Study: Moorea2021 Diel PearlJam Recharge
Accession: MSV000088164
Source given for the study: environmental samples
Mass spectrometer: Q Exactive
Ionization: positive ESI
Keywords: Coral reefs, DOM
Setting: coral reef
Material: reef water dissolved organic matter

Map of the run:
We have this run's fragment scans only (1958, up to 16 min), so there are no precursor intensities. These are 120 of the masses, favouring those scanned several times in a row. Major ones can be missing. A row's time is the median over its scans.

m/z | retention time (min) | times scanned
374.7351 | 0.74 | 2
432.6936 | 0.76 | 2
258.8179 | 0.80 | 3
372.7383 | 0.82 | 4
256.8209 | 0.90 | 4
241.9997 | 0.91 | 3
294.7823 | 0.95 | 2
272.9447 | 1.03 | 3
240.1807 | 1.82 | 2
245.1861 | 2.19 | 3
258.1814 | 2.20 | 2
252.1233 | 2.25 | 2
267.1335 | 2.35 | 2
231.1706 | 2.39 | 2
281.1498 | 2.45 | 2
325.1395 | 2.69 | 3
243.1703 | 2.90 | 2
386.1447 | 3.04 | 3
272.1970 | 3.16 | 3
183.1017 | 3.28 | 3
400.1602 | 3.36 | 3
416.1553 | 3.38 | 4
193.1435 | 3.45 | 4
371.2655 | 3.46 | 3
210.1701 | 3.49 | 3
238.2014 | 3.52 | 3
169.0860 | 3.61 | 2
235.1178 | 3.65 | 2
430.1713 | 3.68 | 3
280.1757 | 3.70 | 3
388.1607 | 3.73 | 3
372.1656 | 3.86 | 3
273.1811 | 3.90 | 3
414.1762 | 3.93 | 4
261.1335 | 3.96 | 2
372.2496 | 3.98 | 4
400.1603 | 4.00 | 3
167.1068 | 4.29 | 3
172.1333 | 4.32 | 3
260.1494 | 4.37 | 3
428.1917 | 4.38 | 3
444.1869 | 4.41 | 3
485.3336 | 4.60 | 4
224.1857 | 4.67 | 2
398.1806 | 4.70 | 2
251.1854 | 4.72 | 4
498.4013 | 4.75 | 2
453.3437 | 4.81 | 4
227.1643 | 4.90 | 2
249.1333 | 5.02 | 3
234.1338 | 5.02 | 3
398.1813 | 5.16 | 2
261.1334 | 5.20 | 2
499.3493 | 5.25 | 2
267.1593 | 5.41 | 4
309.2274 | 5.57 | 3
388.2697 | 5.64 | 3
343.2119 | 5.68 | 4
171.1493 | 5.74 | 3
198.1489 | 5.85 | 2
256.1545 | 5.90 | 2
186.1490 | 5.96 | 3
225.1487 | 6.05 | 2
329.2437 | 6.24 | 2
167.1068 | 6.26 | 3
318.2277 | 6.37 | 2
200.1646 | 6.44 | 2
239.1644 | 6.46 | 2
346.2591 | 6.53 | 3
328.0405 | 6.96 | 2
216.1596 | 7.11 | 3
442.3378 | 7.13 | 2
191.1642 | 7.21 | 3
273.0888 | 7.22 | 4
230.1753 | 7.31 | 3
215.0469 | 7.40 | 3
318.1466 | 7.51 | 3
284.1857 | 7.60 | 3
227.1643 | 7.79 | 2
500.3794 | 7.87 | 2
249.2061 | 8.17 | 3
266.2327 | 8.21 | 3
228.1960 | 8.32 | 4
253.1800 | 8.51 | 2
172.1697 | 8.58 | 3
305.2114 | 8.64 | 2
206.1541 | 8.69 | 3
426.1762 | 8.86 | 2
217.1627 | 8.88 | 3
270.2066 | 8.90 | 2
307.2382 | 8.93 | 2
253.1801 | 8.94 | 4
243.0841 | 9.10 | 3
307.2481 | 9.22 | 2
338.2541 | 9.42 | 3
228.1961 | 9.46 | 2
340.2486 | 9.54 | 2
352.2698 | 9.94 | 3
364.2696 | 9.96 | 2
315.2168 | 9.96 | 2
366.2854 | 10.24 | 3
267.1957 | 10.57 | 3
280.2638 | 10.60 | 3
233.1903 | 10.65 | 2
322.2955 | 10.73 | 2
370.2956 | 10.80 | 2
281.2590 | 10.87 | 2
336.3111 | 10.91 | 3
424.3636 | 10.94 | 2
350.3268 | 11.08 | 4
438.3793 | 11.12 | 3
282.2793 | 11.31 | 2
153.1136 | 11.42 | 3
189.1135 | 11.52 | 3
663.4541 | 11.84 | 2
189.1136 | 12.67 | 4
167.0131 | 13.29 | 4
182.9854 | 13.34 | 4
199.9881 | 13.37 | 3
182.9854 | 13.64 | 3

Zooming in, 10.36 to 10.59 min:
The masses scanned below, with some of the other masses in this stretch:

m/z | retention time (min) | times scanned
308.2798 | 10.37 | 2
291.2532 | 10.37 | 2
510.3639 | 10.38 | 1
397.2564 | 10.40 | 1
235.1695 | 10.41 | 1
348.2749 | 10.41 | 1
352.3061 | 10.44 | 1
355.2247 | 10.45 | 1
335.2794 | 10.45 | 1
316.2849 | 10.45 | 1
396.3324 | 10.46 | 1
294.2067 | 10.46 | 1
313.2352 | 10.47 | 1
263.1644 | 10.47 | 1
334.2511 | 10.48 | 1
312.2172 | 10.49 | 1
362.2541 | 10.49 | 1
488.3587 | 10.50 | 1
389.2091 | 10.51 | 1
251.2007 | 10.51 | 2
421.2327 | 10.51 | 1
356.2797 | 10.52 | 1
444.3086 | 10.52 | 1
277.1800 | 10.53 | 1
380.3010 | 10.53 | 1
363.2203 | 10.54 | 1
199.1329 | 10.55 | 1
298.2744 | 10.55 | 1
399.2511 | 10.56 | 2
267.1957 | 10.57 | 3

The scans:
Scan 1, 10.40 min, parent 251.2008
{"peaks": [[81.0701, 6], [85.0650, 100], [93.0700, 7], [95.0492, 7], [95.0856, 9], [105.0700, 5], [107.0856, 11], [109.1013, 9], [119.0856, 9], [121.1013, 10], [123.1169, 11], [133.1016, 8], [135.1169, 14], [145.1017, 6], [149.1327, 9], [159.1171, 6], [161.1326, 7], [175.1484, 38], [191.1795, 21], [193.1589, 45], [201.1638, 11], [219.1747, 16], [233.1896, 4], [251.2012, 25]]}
The ion is C16H27O2+.
Peak formulas, by exact mass: 81.0701 = C6H9+; 85.0650 = C5H9O+; 93.0700 = C7H9+; 95.0492 = C6H7O+; 95.0856 = C7H11+; 105.0700 = C8H9+; 107.0856 = C8H11+; 109.1013 = C8H13+; 119.0856 = C9H11+; 121.1013 = C9H13+; 123.1169 = C9H15+; 133.1016 = C10H13+; 135.1169 = C10H15+; 149.1327 = C11H17+; 161.1326 = C12H17+ (loss of C4H10O2); 175.1484 = C13H19+ (loss of C3H8O2); 191.1795 = C14H23+ (loss of C2H4O2); 193.1589 = C13H21O+ (loss of C3H6O); 201.1638 = C15H21+; 219.1747 = C15H23O+ (loss of CH4O); 233.1896 = C16H25O+ (loss of H2O); 251.2012 = C16H27O2+ (precursor)

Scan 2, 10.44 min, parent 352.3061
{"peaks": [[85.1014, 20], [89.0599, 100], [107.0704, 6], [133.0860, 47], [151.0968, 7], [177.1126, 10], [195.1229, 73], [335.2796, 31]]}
Ion C18H42NO5+, likely [M+NH4]+ of C18H38O5; structure open. Class: Organooxygen compounds.
Peak formulas, by exact mass: 85.1014 = C6H13+; 107.0704 = C4H11O3+; 151.0968 = C6H15O4+; 195.1229 = C8H19O5+; 335.2796 = C18H39O5+ (loss of NH3)
Possible structures for C18H38O5 [M+NH4]+ (probability): 2-[2-[2-(2-decoxyethoxy)ethoxy]ethoxy]ethanol, CCCCCCCCCCOCCOCCOCCOCCO, p=0.37; 2-[2-[2-[2-(8-methylnonoxy)ethoxy]ethoxy]ethoxy]ethanol, CC(C)CCCCCCCOCCOCCOCCOCCO, p=0.05; none of these, p=0.58

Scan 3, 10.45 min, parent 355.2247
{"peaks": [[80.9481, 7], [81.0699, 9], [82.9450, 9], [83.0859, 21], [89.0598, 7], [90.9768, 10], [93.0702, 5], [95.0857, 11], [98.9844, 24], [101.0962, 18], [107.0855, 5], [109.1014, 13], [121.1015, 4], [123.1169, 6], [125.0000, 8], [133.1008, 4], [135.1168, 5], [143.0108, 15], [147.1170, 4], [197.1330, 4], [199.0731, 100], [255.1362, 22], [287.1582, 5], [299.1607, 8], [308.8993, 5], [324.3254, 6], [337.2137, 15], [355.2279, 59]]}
Losses from the precursor: H2O to 337.2137. Ranked ion formulas (unconfirmed): C16H36O6P+, score 0.75; C21H32NaO3+, score 0.23. If right, neutral C16H35O6P, [M+H]+. Under C16H36O6P+: assigned ions: 337.2137 C16H34O5P+, 255.1362 C10H24O5P+, 199.0731 C6H16O5P+, 147.1170 C11H15+, 143.0108 C2H8O5P+, 135.1168 C10H15+, 133.1008 C10H13+, 125.0000 C2H6O4P+, 123.1169 C9H15+, 121.1015 C9H13+, 109.1014 C8H13+, 107.0855 C8H11+, 101.0962 C6H13O+, 98.9844 H4O4P+, 95.0857 C7H11+, 93.0702 C7H9+, 89.0598 C4H9O2+, 83.0859 C6H11+, 81.0699 C6H9+. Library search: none. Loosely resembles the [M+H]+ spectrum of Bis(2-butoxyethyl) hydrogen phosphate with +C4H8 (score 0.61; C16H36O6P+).

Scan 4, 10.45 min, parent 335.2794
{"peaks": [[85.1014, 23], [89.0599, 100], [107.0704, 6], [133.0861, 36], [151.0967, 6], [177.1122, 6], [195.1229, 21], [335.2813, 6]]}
Appears at about the same time as scan 2, and together they fit one molecule, C18H38O5, as [M+NH4]+ there and [M+H]+ here. The ion is then C18H39O5+.
Peak formulas, by exact mass: 85.1014 = C6H13+; 107.0704 = C4H11O3+; 151.0967 = C6H15O4+; 195.1229 = C8H19O5+; 335.2813 = C18H39O5+ (precursor)

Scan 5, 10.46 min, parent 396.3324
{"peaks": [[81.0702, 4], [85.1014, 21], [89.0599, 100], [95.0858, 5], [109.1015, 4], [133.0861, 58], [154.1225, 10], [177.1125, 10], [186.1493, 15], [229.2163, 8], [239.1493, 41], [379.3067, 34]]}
Ion C20H46NO6+, likely [M+NH4]+ of C20H42O6; structure open. Class: Organooxygen compounds.
Peak formulas, by exact mass: 81.0702 = C6H9+; 85.1014 = C6H13+; 89.0599 = C4H9O2+; 95.0858 = C7H11+; 109.1015 = C8H13+; 133.0861 = C6H13O3+; 154.1225 = C9H16NO+; 177.1125 = C8H17O4+; 186.1493 = C10H20NO2+; 239.1493 = C10H23O6+; 379.3067 = C20H43O6+ (loss of NH3)
Possible structures for C20H42O6 [M+NH4]+ (probability): 2-[2-[2-[2-(2-decoxyethoxy)ethoxy]ethoxy]ethoxy]ethanol, CCCCCCCCCCOCCOCCOCCOCCOCCO, p=0.52; CCCCC(C)CCCCOCCOCCOCCOCCOCCO, p=0.06; CCCCCCC(C)CCOCCOCCOCCOCCOCCO, p=0.05; CC(C)CCCCCCCOCCOCCOCCOCCOCCO, p=0.04; CCCCCC(C)CCCOCCOCCOCCOCCOCCO, p=0.04; none of these, p=0.29

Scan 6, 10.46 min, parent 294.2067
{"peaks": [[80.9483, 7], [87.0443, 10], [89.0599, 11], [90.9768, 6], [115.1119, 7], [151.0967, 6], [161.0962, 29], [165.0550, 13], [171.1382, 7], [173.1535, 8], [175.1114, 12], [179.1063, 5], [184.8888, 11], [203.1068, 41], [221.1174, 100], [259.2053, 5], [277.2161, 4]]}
The ion is C17H28NO3+.
Peak formulas, by exact mass: 87.0443 = C4H7O2+; 115.1119 = C7H15O+; 161.0962 = C11H13O+; 165.0550 = C9H9O3+; 171.1382 = C10H19O2+; 173.1535 = C10H21O2+; 175.1114 = C12H15O+; 179.1063 = C11H15O2+; 221.1174 = C13H17O3+ (loss of C4H11N)

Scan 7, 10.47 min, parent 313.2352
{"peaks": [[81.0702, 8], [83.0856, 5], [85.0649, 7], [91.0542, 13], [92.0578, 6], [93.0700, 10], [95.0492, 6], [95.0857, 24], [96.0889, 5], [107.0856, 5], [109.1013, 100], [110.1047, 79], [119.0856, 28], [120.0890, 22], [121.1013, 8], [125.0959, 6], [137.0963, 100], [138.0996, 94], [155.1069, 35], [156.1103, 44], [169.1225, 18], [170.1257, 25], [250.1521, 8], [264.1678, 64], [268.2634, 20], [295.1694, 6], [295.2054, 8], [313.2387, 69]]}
Small ions: 125.0959 C8H13O+, 109.1013 C8H13+, 107.0856 C8H11+, 95.0857 C7H11+, 95.0492 C6H7O+, 93.0700 C7H9+, 91.0542 C7H7+, 85.0649 C5H9O+, 83.0856 C6H11+, 81.0702 C6H9+. Formula: undetermined. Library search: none.

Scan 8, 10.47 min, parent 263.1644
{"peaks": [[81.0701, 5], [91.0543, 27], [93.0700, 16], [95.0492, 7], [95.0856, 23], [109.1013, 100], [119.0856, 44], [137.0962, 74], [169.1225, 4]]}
The ion is C16H23O3+.
Peak formulas, by exact mass: 81.0701 = C6H9+; 91.0543 = C7H7+; 93.0700 = C7H9+; 95.0492 = C6H7O+; 95.0856 = C7H11+; 109.1013 = C8H13+; 119.0856 = C9H11+; 137.0962 = C9H13O+; 169.1225 = C10H17O2+ (loss of C6H6O)

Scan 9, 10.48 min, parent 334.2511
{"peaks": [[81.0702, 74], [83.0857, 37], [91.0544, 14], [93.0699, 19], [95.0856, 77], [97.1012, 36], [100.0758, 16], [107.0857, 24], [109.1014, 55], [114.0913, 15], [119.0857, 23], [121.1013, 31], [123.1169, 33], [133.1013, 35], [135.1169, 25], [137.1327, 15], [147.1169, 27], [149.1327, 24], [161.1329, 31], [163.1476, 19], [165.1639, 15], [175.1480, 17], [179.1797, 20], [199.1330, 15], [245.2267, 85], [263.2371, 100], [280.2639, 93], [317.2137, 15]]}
Small ions: 165.1639 C12H21+, 161.1329 C12H17+, 149.1327 C11H17+, 147.1169 C11H15+, 137.1327 C10H17+, 135.1169 C10H15+, 133.1013 C10H13+, 123.1169 C9H15+, 121.1013 C9H13+, 119.0857 C9H11+, 114.0913 C6H12NO+, 109.1014 C8H13+, 107.0857 C8H11+, 100.0758 C5H10NO+, 97.1012 C7H13+, 95.0856 C7H11+, 93.0699 C7H9+, 91.0544 C7H7+, 83.0857 C6H11+, 81.0702 C6H9+. Formula: undetermined. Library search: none.

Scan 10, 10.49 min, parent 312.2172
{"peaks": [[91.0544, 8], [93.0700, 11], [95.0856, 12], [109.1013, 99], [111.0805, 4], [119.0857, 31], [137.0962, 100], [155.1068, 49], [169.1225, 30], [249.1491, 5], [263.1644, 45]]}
The ion is C17H30NO4+.
Peak formulas, by exact mass: 91.0544 = C7H7+; 93.0700 = C7H9+; 95.0856 = C7H11+; 109.1013 = C8H13+; 111.0805 = C7H11O+; 119.0857 = C9H11+; 137.0962 = C9H13O+; 155.1068 = C9H15O2+; 169.1225 = C10H17O2+; 249.1491 = C15H21O3+; 263.1644 = C16H23O3+

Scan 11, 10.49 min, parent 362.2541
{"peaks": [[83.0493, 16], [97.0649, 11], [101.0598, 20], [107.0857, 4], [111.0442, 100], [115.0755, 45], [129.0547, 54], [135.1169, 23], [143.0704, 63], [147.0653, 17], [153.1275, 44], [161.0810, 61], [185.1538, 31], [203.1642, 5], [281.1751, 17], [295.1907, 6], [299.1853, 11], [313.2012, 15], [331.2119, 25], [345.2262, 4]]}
The ion is C18H36NO6+. Class: Fatty Acyls.
Peak formulas, by exact mass: 83.0493 = C5H7O+; 97.0649 = C6H9O+; 101.0598 = C5H9O2+; 107.0857 = C8H11+; 111.0442 = C6H7O2+; 115.0755 = C6H11O2+; 129.0547 = C6H9O3+; 135.1169 = C10H15+; 143.0704 = C7H11O3+; 147.0653 = C6H11O4+; 153.1275 = C10H17O+; 161.0810 = C7H13O4+; 185.1538 = C11H21O2+; 203.1642 = C11H23O3+; 281.1751 = C16H25O4+; 295.1907 = C17H27O4+; 299.1853 = C16H27O5+; 313.2012 = C17H29O5+; 331.2119 = C17H31O6+ (loss of CH5N)

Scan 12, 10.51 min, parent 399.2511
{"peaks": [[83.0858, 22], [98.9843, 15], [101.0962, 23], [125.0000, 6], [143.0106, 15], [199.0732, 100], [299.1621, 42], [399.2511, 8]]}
Putatively Tri(butoxyethyl)phosphate (C18H39O7P, [M+H]+): C(COP(=O)(OCCOCCCC)OCCOCCCC)OCCCC. Belongs to Organic acids and derivatives > Organic phosphoric acids and derivatives.
Peak formulas, by exact mass: 83.0858 = C6H11+; 98.9843 = H4O4P+; 101.0962 = C6H13O+ (piece *CCOCCCC); 125.0000 = C2H6O4P+; 143.0106 = C2H8O5P+; 199.0732 = C6H16O5P+; 299.1621 = C12H28O6P+ (piece *OP(=O)(OCCOCCCC)OCCOCCCC); 399.2511 = C18H40O7P+ (precursor)

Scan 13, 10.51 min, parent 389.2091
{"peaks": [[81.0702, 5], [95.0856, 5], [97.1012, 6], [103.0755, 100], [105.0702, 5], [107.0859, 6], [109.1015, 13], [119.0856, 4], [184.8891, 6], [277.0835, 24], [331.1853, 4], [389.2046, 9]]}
Ion C21H34KO4+, likely [M+K]+ of C21H34O4; structure open. This scan alone may not settle the call.
Peak formulas, by exact mass: 81.0702 = C6H9+; 95.0856 = C7H11+; 97.1012 = C7H13+; 103.0755 = C5H11O2+; 105.0702 = C8H9+; 107.0859 = C8H11+; 109.1015 = C8H13+; 119.0856 = C9H11+; 277.0835 = C13H18KO4+

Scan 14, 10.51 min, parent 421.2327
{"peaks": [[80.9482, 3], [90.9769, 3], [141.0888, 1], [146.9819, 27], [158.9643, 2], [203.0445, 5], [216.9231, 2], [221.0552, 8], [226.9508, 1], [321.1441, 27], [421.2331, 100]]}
Comes out with scan 12, and the two masses fit one molecule, C18H39O7P, as [M+H]+ there and [M+Na]+ here. The ion is then C18H39NaO7P+.
Peak formulas, by exact mass: 141.0888 = C6H14NaO2+; 146.9819 = C2H5NaO4P+; 203.0445 = C6H13NaO4P+; 221.0552 = C6H15NaO5P+; 321.1441 = C12H27NaO6P+; 421.2331 = C18H39NaO7P+ (precursor)
Possible structures for C18H39O7P [M+Na]+ (probability): Tri(butoxyethyl)phosphate, CCCCOCCOP(=O)(OCCOCCCC)OCCOCCCC, p=0.17; none of these, p=0.83

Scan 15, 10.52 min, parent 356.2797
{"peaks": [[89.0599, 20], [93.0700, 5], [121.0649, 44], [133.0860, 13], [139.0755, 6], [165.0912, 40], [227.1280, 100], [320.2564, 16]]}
The ion is C20H38NO4+. Class: Benzene and substituted derivatives.
Peak formulas, by exact mass: 93.0700 = C7H9+; 121.0649 = C8H9O+; 139.0755 = C8H11O2+; 165.0912 = C10H13O2+; 227.1280 = C12H19O4+

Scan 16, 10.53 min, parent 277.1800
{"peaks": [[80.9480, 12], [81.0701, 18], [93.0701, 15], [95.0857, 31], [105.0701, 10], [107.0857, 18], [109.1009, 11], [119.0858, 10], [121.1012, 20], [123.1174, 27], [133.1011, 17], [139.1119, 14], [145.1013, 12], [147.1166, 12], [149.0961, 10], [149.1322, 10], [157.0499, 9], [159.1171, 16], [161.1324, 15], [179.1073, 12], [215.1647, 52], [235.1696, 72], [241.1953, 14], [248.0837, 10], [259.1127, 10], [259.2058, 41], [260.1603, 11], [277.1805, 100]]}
The ion is C17H25O3+.
Peak formulas, by exact mass: 81.0701 = C6H9+; 93.0701 = C7H9+; 95.0857 = C7H11+; 105.0701 = C8H9+; 107.0857 = C8H11+; 109.1009 = C8H13+; 119.0858 = C9H11+; 121.1012 = C9H13+; 123.1174 = C9H15+; 133.1011 = C10H13+; 139.1119 = C9H15O+; 145.1013 = C11H13+; 147.1166 = C11H15+; 149.0961 = C10H13O+; 149.1322 = C11H17+; 159.1171 = C12H15+; 161.1324 = C12H17+; 179.1073 = C11H15O2+ (loss of C6H10O); 235.1696 = C15H23O2+ (loss of C2H2O); 277.1805 = C17H25O3+ (precursor)

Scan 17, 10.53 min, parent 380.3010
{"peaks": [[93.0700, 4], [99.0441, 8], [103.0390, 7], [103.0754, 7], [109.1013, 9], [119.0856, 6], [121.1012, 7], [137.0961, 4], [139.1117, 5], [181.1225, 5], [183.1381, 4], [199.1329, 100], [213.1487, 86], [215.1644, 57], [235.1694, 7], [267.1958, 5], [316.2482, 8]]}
Ion C19H42NO6+, likely [M+NH4]+ of C19H38O6; structure open. Some main peaks are unassigned, so the spectrum may be mixed.

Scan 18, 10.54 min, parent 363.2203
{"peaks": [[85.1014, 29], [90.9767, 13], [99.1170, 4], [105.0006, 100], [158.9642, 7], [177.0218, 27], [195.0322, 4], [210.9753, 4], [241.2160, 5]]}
Ion C18H35O5S+, likely [M+H]+ of C18H34O5S; structure open. Class: Carboxylic acids and derivatives.
Peak formulas, by exact mass: 85.1014 = C6H13+; 99.1170 = C7H15+; 105.0006 = C3H5O2S+; 177.0218 = C6H9O4S+; 195.0322 = C6H11O5S+; 241.2160 = C15H29O2+
Possible structures for C18H34O5S [M+H]+ (probability): CCCCCCCCCCCCOC(=O)CCS(=O)CCC(=O)O (in silico), p=0.12; none of these, p=0.88

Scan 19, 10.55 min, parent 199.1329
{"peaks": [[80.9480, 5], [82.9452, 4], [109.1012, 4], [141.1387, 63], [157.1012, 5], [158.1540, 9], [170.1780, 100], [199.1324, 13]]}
The ion is C11H19O3+. This scan alone may not settle the call. Some main peaks are unassigned, so the spectrum may be mixed.

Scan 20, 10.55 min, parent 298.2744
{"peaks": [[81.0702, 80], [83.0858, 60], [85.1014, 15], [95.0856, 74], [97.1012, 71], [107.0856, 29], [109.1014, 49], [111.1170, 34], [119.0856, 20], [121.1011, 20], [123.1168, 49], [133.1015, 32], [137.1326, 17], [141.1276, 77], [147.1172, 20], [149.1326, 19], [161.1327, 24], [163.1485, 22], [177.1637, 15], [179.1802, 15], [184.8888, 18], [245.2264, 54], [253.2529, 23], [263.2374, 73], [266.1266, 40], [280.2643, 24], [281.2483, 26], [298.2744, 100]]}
The ion is C18H36NO2+. Class: Fatty Acyls.
Peak formulas, by exact mass: 81.0702 = C6H9+; 83.0858 = C6H11+; 85.1014 = C6H13+; 95.0856 = C7H11+; 97.1012 = C7H13+; 107.0856 = C8H11+; 109.1014 = C8H13+; 111.1170 = C8H15+; 119.0856 = C9H11+; 121.1011 = C9H13+; 123.1168 = C9H15+; 133.1015 = C10H13+; 137.1326 = C10H17+; 141.1276 = C9H17O+; 147.1172 = C11H15+; 149.1326 = C11H17+; 161.1327 = C12H17+; 163.1485 = C12H19+; 179.1802 = C13H23+; 245.2264 = C18H29+ (loss of 2 H2O + NH3); 253.2529 = C17H33O+ (loss of CH3NO); 263.2374 = C18H31O+ (loss of H2O + NH3); 280.2643 = C18H34NO+ (loss of H2O); 281.2483 = C18H33O2+ (loss of NH3); 298.2744 = C18H36NO2+ (precursor)

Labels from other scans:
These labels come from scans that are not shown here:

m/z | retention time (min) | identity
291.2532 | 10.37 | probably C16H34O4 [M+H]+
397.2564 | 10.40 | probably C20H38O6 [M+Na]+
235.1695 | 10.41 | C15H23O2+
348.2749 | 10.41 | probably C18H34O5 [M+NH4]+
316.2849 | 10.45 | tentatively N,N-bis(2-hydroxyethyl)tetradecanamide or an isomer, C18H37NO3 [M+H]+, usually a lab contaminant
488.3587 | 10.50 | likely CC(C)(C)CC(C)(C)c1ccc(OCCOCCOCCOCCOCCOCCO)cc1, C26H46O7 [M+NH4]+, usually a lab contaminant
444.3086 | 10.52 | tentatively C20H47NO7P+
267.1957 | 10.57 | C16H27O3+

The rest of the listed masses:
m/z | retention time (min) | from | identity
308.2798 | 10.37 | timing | probably [M+NH4]+ of the molecule that gives 291.2532 (C16H34O4)
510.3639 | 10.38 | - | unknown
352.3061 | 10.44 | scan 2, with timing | probably [M+NH4]+ of the molecule that gives 335.2794 (C18H38O5)
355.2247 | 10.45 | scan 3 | unknown
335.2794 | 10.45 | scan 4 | probably C18H38O5 [M+H]+
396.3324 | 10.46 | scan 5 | probably C20H42O6 [M+NH4]+
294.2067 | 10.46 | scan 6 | C17H28NO3+
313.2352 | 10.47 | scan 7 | unknown
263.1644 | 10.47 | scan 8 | C16H23O3+
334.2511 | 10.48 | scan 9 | unknown
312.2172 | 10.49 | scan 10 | C17H30NO4+
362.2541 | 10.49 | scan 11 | C18H36NO6+
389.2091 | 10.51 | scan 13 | probably C21H34O4 [M+K]+
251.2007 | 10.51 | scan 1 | C16H27O2+
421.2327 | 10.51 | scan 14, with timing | probably [M+Na]+ of the molecule that gives 399.2511 (putatively Tri(butoxyethyl)phosphate), usually a lab contaminant
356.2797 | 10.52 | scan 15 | C20H38NO4+
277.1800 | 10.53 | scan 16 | C17H25O3+
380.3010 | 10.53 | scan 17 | probably C19H38O6 [M+NH4]+ (the spectrum may be mixed)
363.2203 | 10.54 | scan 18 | probably C18H34O5S [M+H]+
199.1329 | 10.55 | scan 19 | probably C11H19O3+ (the spectrum may be mixed)
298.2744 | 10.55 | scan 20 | C18H36NO2+
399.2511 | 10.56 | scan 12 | putatively Tri(butoxyethyl)phosphate, C18H39O7P [M+H]+, usually a lab contaminant

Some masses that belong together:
- At 10.37 min, 2 masses probably come from one molecule, C16H34O4: 291.2532 [M+H]+ and 308.2798 [M+NH4]+.
- At 10.45 min, 2 masses probably come from one molecule, C18H38O5: 335.2794 [M+H]+ and 352.3061 [M+NH4]+.
- At 10.56 min, 2 masses probably come from one molecule, putatively Tri(butoxyethyl)phosphate (C18H39O7P), usually a lab contaminant: 399.2511 [M+H]+ and 421.2327 [M+Na]+.